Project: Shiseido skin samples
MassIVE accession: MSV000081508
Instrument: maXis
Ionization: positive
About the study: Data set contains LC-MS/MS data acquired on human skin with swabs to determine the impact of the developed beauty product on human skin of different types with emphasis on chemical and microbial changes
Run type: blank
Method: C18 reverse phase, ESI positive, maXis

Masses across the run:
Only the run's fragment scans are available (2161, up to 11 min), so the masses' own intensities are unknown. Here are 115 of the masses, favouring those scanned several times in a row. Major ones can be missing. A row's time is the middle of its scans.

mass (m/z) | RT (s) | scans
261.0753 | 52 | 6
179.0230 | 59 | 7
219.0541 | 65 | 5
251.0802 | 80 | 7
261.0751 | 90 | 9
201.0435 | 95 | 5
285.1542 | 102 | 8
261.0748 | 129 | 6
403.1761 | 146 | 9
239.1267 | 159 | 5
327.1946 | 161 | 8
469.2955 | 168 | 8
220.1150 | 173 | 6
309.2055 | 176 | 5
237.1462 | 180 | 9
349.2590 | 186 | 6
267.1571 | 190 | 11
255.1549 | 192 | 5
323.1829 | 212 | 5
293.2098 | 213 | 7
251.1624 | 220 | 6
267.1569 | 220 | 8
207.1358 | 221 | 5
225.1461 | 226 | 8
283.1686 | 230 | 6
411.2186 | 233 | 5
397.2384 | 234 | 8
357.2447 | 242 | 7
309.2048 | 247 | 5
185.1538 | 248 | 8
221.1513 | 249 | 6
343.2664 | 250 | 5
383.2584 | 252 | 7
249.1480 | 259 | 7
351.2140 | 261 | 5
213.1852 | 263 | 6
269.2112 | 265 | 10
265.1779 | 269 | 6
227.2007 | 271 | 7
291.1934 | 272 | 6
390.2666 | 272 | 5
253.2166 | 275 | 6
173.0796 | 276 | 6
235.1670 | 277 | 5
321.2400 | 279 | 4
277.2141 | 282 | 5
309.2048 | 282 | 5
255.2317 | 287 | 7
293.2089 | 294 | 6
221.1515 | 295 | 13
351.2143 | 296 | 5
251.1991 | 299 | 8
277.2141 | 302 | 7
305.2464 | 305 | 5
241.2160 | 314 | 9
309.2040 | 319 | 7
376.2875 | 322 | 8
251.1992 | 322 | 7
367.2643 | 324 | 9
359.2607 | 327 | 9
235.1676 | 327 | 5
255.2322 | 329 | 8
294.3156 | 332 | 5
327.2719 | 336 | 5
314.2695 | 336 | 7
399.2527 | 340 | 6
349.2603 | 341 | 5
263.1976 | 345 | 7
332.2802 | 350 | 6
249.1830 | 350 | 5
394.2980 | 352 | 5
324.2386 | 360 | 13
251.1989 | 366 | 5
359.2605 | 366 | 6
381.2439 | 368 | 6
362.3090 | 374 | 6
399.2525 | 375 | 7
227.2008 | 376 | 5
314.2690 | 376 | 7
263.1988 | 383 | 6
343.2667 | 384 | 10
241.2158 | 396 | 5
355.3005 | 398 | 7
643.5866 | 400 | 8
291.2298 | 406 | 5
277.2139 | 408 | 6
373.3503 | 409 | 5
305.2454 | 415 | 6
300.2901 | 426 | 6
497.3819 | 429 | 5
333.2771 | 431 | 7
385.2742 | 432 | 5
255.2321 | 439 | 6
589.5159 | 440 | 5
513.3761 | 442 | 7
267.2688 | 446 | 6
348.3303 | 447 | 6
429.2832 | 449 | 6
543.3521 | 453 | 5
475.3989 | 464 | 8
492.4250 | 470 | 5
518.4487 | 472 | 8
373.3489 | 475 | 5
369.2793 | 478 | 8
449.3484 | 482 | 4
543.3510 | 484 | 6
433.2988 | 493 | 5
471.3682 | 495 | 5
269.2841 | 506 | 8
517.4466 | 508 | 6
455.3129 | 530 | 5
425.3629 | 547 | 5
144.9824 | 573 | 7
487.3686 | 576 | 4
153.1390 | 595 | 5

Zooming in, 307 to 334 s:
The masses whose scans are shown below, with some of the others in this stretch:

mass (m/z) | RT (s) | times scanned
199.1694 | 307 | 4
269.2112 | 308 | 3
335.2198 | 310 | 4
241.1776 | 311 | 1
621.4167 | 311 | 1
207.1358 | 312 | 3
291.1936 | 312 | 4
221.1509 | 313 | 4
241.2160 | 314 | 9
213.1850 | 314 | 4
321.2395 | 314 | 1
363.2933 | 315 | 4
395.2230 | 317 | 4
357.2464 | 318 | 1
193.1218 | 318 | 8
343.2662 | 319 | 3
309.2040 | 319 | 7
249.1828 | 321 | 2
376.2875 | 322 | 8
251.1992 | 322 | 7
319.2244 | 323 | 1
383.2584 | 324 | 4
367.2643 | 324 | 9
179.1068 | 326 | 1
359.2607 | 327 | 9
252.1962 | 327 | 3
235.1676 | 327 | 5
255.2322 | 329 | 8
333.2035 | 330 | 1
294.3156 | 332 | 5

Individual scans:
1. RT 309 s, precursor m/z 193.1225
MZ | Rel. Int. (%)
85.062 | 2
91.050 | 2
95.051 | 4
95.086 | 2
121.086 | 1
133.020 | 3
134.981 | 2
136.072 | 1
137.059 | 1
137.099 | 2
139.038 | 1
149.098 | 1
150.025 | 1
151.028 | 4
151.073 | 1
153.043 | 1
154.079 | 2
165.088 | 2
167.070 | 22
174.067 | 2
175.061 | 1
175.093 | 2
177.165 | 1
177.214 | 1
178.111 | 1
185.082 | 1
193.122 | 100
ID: Tentative composition C12H17O2+.

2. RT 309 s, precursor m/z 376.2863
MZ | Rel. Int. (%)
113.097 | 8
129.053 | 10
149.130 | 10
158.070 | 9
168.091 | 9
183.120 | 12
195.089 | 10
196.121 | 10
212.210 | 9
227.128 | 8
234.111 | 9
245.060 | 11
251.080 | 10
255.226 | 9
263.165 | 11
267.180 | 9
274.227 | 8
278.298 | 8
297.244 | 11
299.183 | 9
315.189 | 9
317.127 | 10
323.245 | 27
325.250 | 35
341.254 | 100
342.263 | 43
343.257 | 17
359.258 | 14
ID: Tentative composition C23H38NO3+.

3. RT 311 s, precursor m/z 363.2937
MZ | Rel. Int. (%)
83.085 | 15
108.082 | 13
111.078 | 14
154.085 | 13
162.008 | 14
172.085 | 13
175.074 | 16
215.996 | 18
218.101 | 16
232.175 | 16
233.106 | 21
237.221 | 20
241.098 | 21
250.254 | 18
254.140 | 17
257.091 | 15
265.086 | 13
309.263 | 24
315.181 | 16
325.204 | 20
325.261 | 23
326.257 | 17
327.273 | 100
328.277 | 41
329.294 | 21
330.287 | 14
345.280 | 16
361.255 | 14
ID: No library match. No confident formula. Neutral losses: 2 H2O to 327.273, 3 H2O to 309.263. Fragments with one fitting formula: 108.082 C7H10N+, 83.085 C6H11+.

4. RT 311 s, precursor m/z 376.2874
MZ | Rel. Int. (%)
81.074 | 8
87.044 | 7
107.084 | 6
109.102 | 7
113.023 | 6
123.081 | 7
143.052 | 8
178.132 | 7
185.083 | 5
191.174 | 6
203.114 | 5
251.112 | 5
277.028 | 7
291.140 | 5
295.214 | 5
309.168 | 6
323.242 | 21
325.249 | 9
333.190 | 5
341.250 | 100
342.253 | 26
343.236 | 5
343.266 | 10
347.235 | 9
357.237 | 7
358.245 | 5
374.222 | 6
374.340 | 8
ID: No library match. Formula candidates: C23H38NO3+ 0.37. Neutral losses: H2O + NH3 to 341.250. Fragments with one fitting formula: 109.102 C8H13+, 87.044 C4H7O2+.

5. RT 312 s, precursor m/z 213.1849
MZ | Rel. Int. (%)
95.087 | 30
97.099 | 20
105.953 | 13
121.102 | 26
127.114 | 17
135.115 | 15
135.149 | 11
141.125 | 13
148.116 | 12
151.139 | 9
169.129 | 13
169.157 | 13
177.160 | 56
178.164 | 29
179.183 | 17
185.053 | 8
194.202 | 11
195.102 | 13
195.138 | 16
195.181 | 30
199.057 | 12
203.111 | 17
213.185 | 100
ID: The ion is C13H25O2+. This scan alone may not settle the call.

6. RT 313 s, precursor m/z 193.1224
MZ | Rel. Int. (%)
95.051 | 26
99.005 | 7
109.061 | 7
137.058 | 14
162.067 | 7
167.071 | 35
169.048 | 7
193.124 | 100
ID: Tentative composition C12H17O2+.

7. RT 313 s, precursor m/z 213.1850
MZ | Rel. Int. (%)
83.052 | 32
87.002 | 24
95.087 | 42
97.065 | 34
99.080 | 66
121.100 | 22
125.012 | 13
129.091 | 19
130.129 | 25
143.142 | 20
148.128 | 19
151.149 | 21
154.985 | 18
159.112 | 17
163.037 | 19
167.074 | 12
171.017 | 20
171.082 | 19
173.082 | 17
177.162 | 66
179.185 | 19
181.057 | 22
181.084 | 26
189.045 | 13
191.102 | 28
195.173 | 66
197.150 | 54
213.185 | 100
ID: The ion is C13H25O2+.

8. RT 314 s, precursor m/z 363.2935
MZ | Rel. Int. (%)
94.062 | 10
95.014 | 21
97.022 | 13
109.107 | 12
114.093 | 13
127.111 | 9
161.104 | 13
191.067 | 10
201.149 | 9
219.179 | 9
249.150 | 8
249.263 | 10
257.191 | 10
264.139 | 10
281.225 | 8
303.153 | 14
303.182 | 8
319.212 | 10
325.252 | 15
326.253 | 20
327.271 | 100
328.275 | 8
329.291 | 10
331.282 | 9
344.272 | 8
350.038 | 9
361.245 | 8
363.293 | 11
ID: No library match. No confident formula. Neutral losses: 2 H2O to 327.271.

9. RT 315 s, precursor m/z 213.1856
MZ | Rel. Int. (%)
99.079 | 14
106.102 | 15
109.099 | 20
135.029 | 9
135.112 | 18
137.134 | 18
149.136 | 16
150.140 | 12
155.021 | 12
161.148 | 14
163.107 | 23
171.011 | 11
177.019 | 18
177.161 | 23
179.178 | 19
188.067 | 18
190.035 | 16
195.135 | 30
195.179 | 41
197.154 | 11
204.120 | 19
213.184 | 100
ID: The ion is C13H25O2+. This scan alone may not settle the call.

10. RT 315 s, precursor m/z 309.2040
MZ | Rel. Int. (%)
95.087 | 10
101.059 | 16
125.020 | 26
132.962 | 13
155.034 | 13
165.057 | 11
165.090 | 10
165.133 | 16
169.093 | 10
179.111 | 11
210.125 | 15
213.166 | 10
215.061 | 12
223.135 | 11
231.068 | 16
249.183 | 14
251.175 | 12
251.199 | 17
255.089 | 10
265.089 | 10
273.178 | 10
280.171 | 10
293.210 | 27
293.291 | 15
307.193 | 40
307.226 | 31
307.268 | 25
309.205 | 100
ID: Tentative composition C16H30NaO4+. This ion alone may not settle the call.

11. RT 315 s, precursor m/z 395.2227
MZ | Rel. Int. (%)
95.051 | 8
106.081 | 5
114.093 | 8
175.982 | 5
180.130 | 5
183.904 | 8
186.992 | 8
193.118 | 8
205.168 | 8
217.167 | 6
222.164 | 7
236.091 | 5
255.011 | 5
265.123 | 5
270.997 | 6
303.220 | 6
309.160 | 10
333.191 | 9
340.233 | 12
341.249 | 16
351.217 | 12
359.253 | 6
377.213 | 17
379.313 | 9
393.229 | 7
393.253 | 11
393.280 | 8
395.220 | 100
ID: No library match. No confident formula. Neutral losses: H2O to 377.213. Fragments with one fitting formula: 114.093 C6H12NO+.

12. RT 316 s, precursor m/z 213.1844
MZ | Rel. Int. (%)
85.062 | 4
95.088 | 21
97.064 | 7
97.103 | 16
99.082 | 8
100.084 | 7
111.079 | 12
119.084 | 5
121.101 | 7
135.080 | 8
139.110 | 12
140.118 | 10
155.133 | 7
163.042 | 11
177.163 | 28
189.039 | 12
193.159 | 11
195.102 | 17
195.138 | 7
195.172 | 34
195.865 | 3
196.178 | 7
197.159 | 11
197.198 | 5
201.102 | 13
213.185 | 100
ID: Ion C13H25O2+, likely [M+H]+ of C13H24O2; structure open.

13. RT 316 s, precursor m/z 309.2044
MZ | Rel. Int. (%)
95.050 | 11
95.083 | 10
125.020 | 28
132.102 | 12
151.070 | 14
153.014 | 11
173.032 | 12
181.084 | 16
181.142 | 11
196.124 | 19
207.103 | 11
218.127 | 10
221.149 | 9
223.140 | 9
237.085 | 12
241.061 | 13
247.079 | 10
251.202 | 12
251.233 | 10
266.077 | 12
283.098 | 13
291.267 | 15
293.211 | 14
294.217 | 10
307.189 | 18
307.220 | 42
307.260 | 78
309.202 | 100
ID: Tentative composition C16H30NaO4+. This ion alone may not settle the call.

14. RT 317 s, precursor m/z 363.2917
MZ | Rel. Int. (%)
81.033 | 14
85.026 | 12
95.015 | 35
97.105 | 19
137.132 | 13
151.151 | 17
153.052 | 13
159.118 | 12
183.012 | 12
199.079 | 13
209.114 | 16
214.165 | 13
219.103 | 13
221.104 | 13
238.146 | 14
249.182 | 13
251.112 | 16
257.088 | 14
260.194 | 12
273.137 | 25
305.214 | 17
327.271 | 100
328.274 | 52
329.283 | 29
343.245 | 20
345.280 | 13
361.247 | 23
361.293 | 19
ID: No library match. No confident formula. Neutral losses: H2O to 345.280, 2 H2O to 327.271.

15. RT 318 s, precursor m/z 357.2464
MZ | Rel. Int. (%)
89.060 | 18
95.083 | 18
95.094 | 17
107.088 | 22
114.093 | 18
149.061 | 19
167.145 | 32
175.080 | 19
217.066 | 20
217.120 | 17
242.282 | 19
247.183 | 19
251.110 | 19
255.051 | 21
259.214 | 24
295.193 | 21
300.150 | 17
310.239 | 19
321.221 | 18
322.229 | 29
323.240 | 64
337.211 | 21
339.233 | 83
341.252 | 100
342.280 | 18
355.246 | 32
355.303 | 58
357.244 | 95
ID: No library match. No confident formula. Neutral losses: H2O to 339.233. Fragments with one fitting formula: 167.145 C11H19O+, 89.060 C4H9O2+. Commonly read as 89.060 (polyethylene glycol unit), though other structures fit.

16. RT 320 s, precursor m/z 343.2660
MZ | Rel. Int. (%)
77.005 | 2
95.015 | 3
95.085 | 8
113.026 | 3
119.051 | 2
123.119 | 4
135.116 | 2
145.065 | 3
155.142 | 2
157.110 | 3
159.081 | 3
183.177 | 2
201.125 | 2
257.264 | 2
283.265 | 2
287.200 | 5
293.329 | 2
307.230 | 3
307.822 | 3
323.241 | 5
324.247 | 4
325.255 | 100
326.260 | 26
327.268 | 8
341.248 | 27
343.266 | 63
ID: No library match. Formula candidates: C23H35O2+ 0.86; C20H39O2S+ 0.10. Assuming C23H35O2+: assigned ions: 325.255 C23H33O+, 287.200 C19H27O2+, 95.085 C7H11+. Neutral losses: H2O to 325.255.

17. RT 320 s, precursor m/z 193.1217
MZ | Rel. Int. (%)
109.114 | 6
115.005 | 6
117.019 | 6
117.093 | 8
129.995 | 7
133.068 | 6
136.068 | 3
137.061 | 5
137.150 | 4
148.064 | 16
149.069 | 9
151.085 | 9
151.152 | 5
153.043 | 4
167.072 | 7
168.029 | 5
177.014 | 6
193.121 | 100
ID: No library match. No confident formula. Neutral losses: C2H7N to 148.064. Fragments with one fitting formula: 117.093 C6H13O2+.

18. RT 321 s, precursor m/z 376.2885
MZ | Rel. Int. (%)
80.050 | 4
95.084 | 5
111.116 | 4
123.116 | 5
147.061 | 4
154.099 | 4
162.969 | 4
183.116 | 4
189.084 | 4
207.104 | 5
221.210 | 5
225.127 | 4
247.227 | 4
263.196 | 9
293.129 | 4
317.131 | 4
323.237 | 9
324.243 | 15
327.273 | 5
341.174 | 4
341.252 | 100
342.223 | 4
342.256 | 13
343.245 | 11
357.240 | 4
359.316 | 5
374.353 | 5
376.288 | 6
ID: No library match. Formula candidates: C20H42NO3S+ 0.28; C23H38NO3+ 0.13. Neutral losses: H2O + NH3 to 341.252.

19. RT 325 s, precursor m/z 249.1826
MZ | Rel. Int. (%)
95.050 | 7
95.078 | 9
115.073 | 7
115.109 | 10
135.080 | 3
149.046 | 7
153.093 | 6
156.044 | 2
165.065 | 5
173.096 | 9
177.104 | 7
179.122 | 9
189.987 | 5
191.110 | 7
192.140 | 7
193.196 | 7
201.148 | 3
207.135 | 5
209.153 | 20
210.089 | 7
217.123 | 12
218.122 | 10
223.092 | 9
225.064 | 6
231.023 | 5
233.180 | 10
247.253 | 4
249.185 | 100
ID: Tentative composition C14H26NaO2+. This ion alone may not settle the call.

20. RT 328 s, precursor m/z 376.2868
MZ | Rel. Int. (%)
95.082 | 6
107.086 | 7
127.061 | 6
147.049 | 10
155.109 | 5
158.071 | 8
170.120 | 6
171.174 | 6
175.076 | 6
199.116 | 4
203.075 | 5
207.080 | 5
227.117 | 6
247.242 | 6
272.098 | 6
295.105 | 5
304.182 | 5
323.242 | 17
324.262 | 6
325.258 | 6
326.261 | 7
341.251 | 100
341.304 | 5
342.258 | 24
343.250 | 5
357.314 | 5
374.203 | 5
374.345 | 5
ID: Tentative composition C23H38NO3+. (p = 0.50).
Assigned peaks:
- 107.086 C8H11+
- 170.120 C9H16NO2+
- 171.174 C11H23O+
- 175.076 C11H11O2+
- 247.242 C18H31+
- 341.251 C23H33O2+

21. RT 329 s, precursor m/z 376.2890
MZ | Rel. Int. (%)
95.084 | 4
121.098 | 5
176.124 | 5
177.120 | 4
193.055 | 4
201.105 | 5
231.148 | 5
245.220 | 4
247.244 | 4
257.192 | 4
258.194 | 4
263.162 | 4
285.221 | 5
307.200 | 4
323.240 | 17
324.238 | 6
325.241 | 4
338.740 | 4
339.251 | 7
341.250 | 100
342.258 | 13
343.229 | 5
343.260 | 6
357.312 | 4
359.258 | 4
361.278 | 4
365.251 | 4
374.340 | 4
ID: Tentative composition C23H38NO3+. This ion alone may not settle the call. (p = 0.55).
Assigned peaks:
- 95.084 C7H11+
- 257.192 C18H25O+
- 285.221 C20H29O+
- 323.240 C23H31O+
- 341.250 C23H33O2+

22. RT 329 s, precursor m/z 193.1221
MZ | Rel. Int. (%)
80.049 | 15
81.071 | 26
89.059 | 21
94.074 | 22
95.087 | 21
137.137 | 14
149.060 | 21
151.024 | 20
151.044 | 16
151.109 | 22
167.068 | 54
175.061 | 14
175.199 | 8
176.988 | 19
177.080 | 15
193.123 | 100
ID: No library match. No confident formula. Fragments with one fitting formula: 95.087 C7H11+, 89.059 C4H9O2+, 81.071 C6H9+. Commonly read as 89.059 (polyethylene glycol unit), though other structures fit.

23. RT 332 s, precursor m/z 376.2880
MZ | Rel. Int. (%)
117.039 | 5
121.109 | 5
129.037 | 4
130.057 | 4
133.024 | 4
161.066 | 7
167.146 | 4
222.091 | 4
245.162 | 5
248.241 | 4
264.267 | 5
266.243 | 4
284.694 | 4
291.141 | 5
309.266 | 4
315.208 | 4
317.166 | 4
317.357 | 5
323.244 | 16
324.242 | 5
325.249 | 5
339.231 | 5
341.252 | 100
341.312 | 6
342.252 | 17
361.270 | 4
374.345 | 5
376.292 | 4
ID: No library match. Formula candidates: C20H42NO3S+ 0.16. Neutral losses: H2O + NH3 to 341.252.

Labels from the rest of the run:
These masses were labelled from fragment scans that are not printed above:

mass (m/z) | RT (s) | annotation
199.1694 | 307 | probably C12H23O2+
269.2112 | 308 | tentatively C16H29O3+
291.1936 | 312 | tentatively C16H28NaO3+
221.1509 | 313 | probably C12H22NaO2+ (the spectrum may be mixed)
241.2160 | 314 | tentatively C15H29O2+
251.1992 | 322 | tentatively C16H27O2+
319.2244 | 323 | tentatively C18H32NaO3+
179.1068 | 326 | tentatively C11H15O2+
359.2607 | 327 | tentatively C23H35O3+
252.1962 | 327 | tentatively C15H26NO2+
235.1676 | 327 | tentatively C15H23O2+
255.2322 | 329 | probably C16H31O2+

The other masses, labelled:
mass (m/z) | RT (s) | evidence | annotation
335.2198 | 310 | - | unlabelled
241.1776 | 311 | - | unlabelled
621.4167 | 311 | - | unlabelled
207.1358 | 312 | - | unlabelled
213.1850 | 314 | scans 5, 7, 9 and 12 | probably C13H24O2 [M+H]+
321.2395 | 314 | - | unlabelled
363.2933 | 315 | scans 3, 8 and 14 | unlabelled
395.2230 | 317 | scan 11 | unlabelled
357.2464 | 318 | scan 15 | unlabelled
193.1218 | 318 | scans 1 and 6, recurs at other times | tentatively C12H17O2+ (perhaps background, or a peak's tail)
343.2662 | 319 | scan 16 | unlabelled
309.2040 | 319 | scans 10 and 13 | tentatively C16H30NaO4+
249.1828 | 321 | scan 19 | tentatively C14H26NaO2+
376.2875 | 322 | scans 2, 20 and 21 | tentatively C23H38NO3+
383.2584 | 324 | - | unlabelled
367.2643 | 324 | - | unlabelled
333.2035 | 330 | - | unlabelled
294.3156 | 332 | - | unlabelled